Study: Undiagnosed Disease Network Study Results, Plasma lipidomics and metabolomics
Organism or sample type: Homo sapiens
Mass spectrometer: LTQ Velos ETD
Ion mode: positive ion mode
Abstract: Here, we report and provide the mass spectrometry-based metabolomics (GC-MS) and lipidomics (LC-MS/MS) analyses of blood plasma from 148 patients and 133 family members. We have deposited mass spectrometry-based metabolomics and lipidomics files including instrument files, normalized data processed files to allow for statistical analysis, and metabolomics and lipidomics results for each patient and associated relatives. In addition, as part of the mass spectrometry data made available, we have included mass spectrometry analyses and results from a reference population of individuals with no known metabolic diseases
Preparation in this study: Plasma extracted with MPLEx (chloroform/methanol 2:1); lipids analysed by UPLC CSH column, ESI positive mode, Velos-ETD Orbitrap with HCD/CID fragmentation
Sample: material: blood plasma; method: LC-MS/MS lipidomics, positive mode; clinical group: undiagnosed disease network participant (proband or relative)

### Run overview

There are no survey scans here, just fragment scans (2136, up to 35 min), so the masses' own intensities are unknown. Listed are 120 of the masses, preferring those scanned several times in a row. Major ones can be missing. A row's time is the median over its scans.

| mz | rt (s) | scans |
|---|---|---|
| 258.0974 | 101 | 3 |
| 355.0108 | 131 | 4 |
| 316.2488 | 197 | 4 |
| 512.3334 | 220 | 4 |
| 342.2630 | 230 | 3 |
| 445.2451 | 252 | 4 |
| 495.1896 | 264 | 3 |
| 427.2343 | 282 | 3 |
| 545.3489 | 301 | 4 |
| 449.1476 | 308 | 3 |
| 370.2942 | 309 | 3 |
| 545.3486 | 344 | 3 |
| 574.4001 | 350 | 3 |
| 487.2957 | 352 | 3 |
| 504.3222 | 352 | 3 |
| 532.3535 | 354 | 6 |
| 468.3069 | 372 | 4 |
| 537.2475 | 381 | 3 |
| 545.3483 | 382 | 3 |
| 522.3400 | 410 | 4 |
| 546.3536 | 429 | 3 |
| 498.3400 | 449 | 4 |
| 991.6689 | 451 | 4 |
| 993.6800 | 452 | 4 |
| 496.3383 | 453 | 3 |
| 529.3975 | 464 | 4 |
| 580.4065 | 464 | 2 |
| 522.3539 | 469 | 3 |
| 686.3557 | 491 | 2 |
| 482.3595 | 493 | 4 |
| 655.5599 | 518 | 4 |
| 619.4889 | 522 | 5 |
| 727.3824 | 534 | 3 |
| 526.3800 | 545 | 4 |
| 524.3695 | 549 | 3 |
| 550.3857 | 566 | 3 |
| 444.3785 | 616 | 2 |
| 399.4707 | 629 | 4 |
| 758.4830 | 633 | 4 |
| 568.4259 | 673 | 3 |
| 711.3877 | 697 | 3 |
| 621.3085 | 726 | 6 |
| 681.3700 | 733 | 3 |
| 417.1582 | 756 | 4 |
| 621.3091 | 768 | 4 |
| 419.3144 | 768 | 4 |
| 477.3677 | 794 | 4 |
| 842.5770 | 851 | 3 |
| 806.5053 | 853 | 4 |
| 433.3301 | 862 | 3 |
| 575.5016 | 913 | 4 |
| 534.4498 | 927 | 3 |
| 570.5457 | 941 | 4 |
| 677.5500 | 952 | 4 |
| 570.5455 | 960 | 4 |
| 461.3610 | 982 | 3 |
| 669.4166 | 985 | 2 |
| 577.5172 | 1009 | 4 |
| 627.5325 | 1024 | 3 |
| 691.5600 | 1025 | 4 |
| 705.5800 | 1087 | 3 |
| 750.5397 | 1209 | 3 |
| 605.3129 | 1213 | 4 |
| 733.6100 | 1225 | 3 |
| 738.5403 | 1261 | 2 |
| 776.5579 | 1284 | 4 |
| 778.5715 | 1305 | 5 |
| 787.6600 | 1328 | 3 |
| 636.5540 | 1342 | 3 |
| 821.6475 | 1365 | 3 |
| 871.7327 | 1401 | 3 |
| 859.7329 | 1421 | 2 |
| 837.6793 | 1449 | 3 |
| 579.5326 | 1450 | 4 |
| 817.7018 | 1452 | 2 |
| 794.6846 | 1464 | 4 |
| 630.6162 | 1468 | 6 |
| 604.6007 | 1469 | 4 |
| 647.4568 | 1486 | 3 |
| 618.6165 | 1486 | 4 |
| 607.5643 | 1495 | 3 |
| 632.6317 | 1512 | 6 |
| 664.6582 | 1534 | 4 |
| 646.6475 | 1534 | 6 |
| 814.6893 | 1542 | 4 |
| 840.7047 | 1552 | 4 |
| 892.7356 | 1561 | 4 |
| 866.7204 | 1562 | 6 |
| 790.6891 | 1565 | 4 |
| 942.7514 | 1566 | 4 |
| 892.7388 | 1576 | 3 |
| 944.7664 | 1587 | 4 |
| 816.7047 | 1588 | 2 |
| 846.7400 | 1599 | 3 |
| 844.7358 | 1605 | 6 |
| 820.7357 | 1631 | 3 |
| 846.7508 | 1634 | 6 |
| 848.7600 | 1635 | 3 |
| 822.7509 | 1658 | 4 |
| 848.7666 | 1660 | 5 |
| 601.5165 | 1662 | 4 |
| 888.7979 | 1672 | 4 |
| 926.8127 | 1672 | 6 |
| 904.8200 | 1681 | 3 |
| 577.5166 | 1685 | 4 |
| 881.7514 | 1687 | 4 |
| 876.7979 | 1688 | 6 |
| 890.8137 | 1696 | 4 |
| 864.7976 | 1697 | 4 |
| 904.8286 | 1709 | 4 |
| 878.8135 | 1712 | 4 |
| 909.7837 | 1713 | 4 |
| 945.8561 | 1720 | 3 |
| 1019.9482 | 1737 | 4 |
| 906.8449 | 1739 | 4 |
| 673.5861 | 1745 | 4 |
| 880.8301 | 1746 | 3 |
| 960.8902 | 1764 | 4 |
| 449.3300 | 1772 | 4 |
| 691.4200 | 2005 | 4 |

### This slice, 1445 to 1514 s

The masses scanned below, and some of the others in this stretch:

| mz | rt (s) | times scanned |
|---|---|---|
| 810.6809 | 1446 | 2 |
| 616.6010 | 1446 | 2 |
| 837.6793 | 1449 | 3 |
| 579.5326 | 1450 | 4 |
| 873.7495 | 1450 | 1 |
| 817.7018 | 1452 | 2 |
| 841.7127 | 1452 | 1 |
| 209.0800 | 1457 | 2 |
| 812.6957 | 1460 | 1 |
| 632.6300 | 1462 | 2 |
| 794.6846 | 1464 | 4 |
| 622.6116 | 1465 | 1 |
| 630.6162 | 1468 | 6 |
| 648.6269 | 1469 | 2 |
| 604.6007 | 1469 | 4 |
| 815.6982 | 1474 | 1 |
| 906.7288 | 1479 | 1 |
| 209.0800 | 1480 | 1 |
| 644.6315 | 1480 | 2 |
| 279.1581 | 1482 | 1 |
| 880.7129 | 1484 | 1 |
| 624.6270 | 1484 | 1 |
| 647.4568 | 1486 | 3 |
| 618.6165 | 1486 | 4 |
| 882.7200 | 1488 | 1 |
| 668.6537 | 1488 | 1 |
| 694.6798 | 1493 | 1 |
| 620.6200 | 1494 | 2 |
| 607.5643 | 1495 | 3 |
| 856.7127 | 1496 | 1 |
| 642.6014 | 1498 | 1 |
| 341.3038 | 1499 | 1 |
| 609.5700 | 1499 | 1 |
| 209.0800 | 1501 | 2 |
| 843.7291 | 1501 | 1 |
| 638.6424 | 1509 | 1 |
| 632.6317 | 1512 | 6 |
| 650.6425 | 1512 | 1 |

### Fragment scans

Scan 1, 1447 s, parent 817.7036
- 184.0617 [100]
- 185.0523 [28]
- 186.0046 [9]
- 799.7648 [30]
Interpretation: Ion formula probably C47H96N2O6P+. What was isolated is the M+2 isotope of that ion.

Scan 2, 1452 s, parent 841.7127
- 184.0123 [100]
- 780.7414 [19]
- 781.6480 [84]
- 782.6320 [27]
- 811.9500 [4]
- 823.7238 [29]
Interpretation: Likely the lipid SM 44:2;O2 (C49H97N2O6P, [M+H]+). This scan alone may not settle the call. Confidence 0.79.
Peak formulas, by exact mass: m/z 781.6480 C47H90O6P+ loss of C2H8N2

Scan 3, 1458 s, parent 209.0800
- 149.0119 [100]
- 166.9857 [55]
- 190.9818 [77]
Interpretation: The ion is C11H13O4+. This scan alone may not settle the call. Much of the strong signal is not assigned to this ion.

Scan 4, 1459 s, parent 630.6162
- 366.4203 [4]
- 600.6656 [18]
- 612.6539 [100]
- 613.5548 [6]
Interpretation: The ion is C42H80NO2+. This scan alone may not settle the call. Much of the strong signal is not assigned to this ion.

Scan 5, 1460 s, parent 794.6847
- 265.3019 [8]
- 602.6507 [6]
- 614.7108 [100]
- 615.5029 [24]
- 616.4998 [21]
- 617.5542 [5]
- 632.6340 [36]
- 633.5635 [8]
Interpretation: Ion formula probably C48H92NO7+. Much of the strong signal is not assigned to this ion.

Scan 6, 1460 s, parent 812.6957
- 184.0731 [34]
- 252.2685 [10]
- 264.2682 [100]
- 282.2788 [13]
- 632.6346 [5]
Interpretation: Fragments are those of a hexosylceramide. Mass fits HexCer 18:1;O2/24:0, C48H93NO8, as [M+H]+.
Peak formulas, by exact mass: m/z 632.6346 C42H82NO2+; m/z 282.2788 C18H36NO+; m/z 264.2682 C18H34N+; m/z 252.2685 C17H34N+

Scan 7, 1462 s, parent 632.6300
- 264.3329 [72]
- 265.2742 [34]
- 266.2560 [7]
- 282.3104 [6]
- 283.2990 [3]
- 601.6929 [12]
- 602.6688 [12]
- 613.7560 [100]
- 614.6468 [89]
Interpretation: Likely inorganic or metal-containing ion. Confidence 0.80.

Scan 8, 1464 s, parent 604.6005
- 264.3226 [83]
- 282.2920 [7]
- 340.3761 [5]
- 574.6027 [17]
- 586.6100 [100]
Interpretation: Ion formula probably C40H78NO2+. This scan alone may not settle the call. Much of the strong signal is not assigned to this ion.

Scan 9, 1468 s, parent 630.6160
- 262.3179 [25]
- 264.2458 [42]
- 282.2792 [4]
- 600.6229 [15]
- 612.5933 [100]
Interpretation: Ion formula probably C42H80NO2+. This scan alone may not settle the call. Much of the strong signal is not assigned to this ion.

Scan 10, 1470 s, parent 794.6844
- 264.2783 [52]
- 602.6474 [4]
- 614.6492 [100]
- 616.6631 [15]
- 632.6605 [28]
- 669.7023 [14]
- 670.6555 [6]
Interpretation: Appears at about the same time as scan 6, and the two masses fit one molecule, C48H93NO8, as [M+H]+ there and [M+H-H2O]+ here. So this ion is probably C48H92NO7+.

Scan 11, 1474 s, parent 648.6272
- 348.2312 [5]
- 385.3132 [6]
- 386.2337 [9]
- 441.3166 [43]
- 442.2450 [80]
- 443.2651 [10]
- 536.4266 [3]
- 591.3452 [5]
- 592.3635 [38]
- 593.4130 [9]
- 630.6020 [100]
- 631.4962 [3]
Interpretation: The ion is C42H82NO3+. This scan alone may not settle the call.

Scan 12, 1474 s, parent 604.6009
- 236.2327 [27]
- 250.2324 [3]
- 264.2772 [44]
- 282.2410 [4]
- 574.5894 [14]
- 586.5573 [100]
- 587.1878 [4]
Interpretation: The ion is C40H78NO2+. This scan alone may not settle the call. Much of the strong signal is not assigned to this ion.

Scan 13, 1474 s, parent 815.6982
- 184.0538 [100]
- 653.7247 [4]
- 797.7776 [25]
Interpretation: Ion formula probably C47H96N2O6P+.

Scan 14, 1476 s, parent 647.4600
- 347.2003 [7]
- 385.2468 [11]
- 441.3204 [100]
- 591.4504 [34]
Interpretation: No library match. Formula candidates: C37H63N2O7+ 0.41.

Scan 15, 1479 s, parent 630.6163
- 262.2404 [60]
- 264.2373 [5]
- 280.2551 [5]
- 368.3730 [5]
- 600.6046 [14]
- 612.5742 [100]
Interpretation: Ion formula probably C42H80NO2+. This scan alone may not settle the call. Much of the strong signal is not assigned to this ion.

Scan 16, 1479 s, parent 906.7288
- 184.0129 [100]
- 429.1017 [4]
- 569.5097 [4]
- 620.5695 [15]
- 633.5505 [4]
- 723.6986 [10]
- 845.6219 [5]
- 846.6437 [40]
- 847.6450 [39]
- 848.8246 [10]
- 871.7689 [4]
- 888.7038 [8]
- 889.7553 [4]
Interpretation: Ion formula probably C54H101NO7P+. This scan alone may not settle the call.

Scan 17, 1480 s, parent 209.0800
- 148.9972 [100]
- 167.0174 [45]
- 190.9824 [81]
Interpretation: Ion formula probably C11H13O4+. Much of the strong signal is not assigned to this ion.

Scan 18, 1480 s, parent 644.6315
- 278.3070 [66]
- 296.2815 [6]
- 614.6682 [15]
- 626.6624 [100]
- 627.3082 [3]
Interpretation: The ion is C43H82NO2+. This scan alone may not settle the call. Much of the strong signal is not assigned to this ion.

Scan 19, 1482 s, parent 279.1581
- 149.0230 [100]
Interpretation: Likely formula C16H22O4 ([M+H]+, ion C16H23O4+). Confidence 0.77.
Structure candidates for C16H22O4 [M+H]+, most likely first: Dibutyl phthalate, CCCCOC(=O)c1ccccc1C(=O)OCCCC: 27%; Diisobutyl phthalate, CC(C)COC(=O)c1ccccc1C(=O)OCC(C)C: 7%; Octyl hydrogen phthalate, CCCCCCCCOC(=O)c1ccccc1C(=O)O: 7%; other: 59%
Peak formulas, by exact mass: m/z 149.0230 C8H5O3+

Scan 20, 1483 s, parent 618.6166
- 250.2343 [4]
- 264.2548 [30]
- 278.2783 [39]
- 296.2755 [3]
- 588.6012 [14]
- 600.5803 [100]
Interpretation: Likely the lipid Cer 41:1;O2 (C41H81NO3, [M+H-H2O]+). Confidence 0.81.
Peak formulas, by exact mass: m/z 600.5803 C41H76O2+•

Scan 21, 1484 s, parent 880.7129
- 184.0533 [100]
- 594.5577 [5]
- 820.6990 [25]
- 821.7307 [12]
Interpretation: Ion formula probably C52H99NO7P+. This scan alone may not settle the call.

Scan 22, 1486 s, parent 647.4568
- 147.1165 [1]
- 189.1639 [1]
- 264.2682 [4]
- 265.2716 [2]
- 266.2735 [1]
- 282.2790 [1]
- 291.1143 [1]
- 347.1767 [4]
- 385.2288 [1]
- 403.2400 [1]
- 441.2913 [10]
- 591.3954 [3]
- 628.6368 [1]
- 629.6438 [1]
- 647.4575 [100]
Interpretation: Likely formula C42H63O3P ([M+H]+, ion C42H64O3P+). Confidence 0.84. Likely class: Benzene and substituted derivatives.
Peak formulas, by exact mass: m/z 647.4575 C42H64O3P+ (precursor); m/z 591.3954 C38H56O3P+ loss of C4H8; m/z 403.2400 C24H36O3P+; m/z 347.1767 C20H28O3P+; m/z 291.1143 C16H20O3P+; m/z 189.1639 C14H21+; m/z 147.1165 C11H15+

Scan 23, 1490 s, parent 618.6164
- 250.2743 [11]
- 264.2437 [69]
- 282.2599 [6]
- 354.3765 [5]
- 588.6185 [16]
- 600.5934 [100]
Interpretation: Ion formula probably C41H80NO2+. This scan alone may not settle the call. Much of the strong signal is not assigned to this ion.

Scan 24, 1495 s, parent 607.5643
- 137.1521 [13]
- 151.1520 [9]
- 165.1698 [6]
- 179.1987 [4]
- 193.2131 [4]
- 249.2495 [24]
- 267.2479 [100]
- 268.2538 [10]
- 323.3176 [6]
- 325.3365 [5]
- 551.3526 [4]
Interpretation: The ion is C39H75O4+. This scan alone may not settle the call.

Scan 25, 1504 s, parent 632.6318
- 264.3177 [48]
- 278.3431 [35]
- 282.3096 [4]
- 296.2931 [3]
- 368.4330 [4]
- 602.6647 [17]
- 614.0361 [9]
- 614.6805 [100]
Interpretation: Ion formula probably C42H82NO2+. This scan alone may not settle the call. Much of the strong signal is not assigned to this ion.

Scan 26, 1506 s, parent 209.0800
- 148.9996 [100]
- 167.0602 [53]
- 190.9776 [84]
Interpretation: Ion formula probably C11H13O4+. This scan alone may not settle the call. Much of the strong signal is not assigned to this ion.

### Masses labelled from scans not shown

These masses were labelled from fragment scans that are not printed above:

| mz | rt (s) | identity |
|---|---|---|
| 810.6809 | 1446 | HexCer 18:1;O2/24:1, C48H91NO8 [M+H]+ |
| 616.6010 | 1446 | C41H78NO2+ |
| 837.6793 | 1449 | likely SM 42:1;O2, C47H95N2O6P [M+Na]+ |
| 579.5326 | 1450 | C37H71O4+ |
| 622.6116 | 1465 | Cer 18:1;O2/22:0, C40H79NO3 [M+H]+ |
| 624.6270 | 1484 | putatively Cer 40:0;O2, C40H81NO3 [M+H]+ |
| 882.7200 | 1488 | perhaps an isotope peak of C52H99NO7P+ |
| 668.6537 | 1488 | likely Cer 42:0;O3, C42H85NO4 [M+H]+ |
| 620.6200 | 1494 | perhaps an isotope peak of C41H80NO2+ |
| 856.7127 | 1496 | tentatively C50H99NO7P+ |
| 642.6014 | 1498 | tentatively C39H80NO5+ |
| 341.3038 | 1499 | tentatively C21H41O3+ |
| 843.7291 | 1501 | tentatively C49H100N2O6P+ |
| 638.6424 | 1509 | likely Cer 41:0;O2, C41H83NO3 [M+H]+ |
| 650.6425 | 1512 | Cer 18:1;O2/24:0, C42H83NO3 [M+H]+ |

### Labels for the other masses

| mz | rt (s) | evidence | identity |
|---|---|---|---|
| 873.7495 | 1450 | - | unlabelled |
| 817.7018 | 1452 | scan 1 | perhaps an isotope peak of C47H96N2O6P+ |
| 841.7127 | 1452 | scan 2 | likely SM 44:2;O2, C49H97N2O6P [M+H]+ |
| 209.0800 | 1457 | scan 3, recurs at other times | probably C11H13O4+ (the spectrum may be mixed) (perhaps background, or a peak's tail) |
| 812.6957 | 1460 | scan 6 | HexCer 18:1;O2/24:0, C48H93NO8 [M+H]+ |
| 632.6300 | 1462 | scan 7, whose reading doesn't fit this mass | unlabelled |
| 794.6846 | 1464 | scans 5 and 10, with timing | probably [M+H-H2O]+ of the molecule that gives 812.6957 (HexCer 18:1;O2/24:0) |
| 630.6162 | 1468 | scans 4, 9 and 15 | probably C42H80NO2+ (the spectrum may be mixed) |
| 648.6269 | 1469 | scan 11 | probably C42H82NO3+ |
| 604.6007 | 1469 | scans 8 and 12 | tentatively C40H78NO2+ (the spectrum may be mixed) |
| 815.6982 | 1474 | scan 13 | tentatively C47H96N2O6P+ |
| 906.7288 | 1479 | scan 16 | tentatively C54H101NO7P+ |
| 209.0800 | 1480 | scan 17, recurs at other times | tentatively C11H13O4+ (the spectrum may be mixed) (perhaps background, or a peak's tail) |
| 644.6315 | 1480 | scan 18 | probably C43H82NO2+ (the spectrum may be mixed) |
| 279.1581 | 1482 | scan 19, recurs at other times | probably C16H22O4 [M+H]+ (perhaps background, or a peak's tail) |
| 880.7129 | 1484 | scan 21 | tentatively C52H99NO7P+ |
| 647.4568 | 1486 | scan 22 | probably C42H63O3P [M+H]+ |
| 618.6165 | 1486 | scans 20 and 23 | likely Cer 41:1;O2, C41H81NO3 [M+H-H2O]+ |
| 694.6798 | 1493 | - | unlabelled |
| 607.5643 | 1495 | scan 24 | probably C39H75O4+ |
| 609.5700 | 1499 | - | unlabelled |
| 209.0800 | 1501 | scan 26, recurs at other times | tentatively C11H13O4+ (the spectrum may be mixed) (perhaps background, or a peak's tail) |
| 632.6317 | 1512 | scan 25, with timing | probably [M+H-H2O]+ of the molecule that gives 650.6425 (Cer 18:1;O2/24:0) |

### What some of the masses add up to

- At 1460 s, 2 masses probably come from one molecule, HexCer 18:1;O2/24:0 (C48H93NO8): 812.6957 [M+H]+ and 794.6846 [M+H-H2O]+.
- At 1512 s, 2 masses probably come from one molecule, Cer 18:1;O2/24:0 (C42H83NO3): 650.6425 [M+H]+ and 632.6317 [M+H-H2O]+.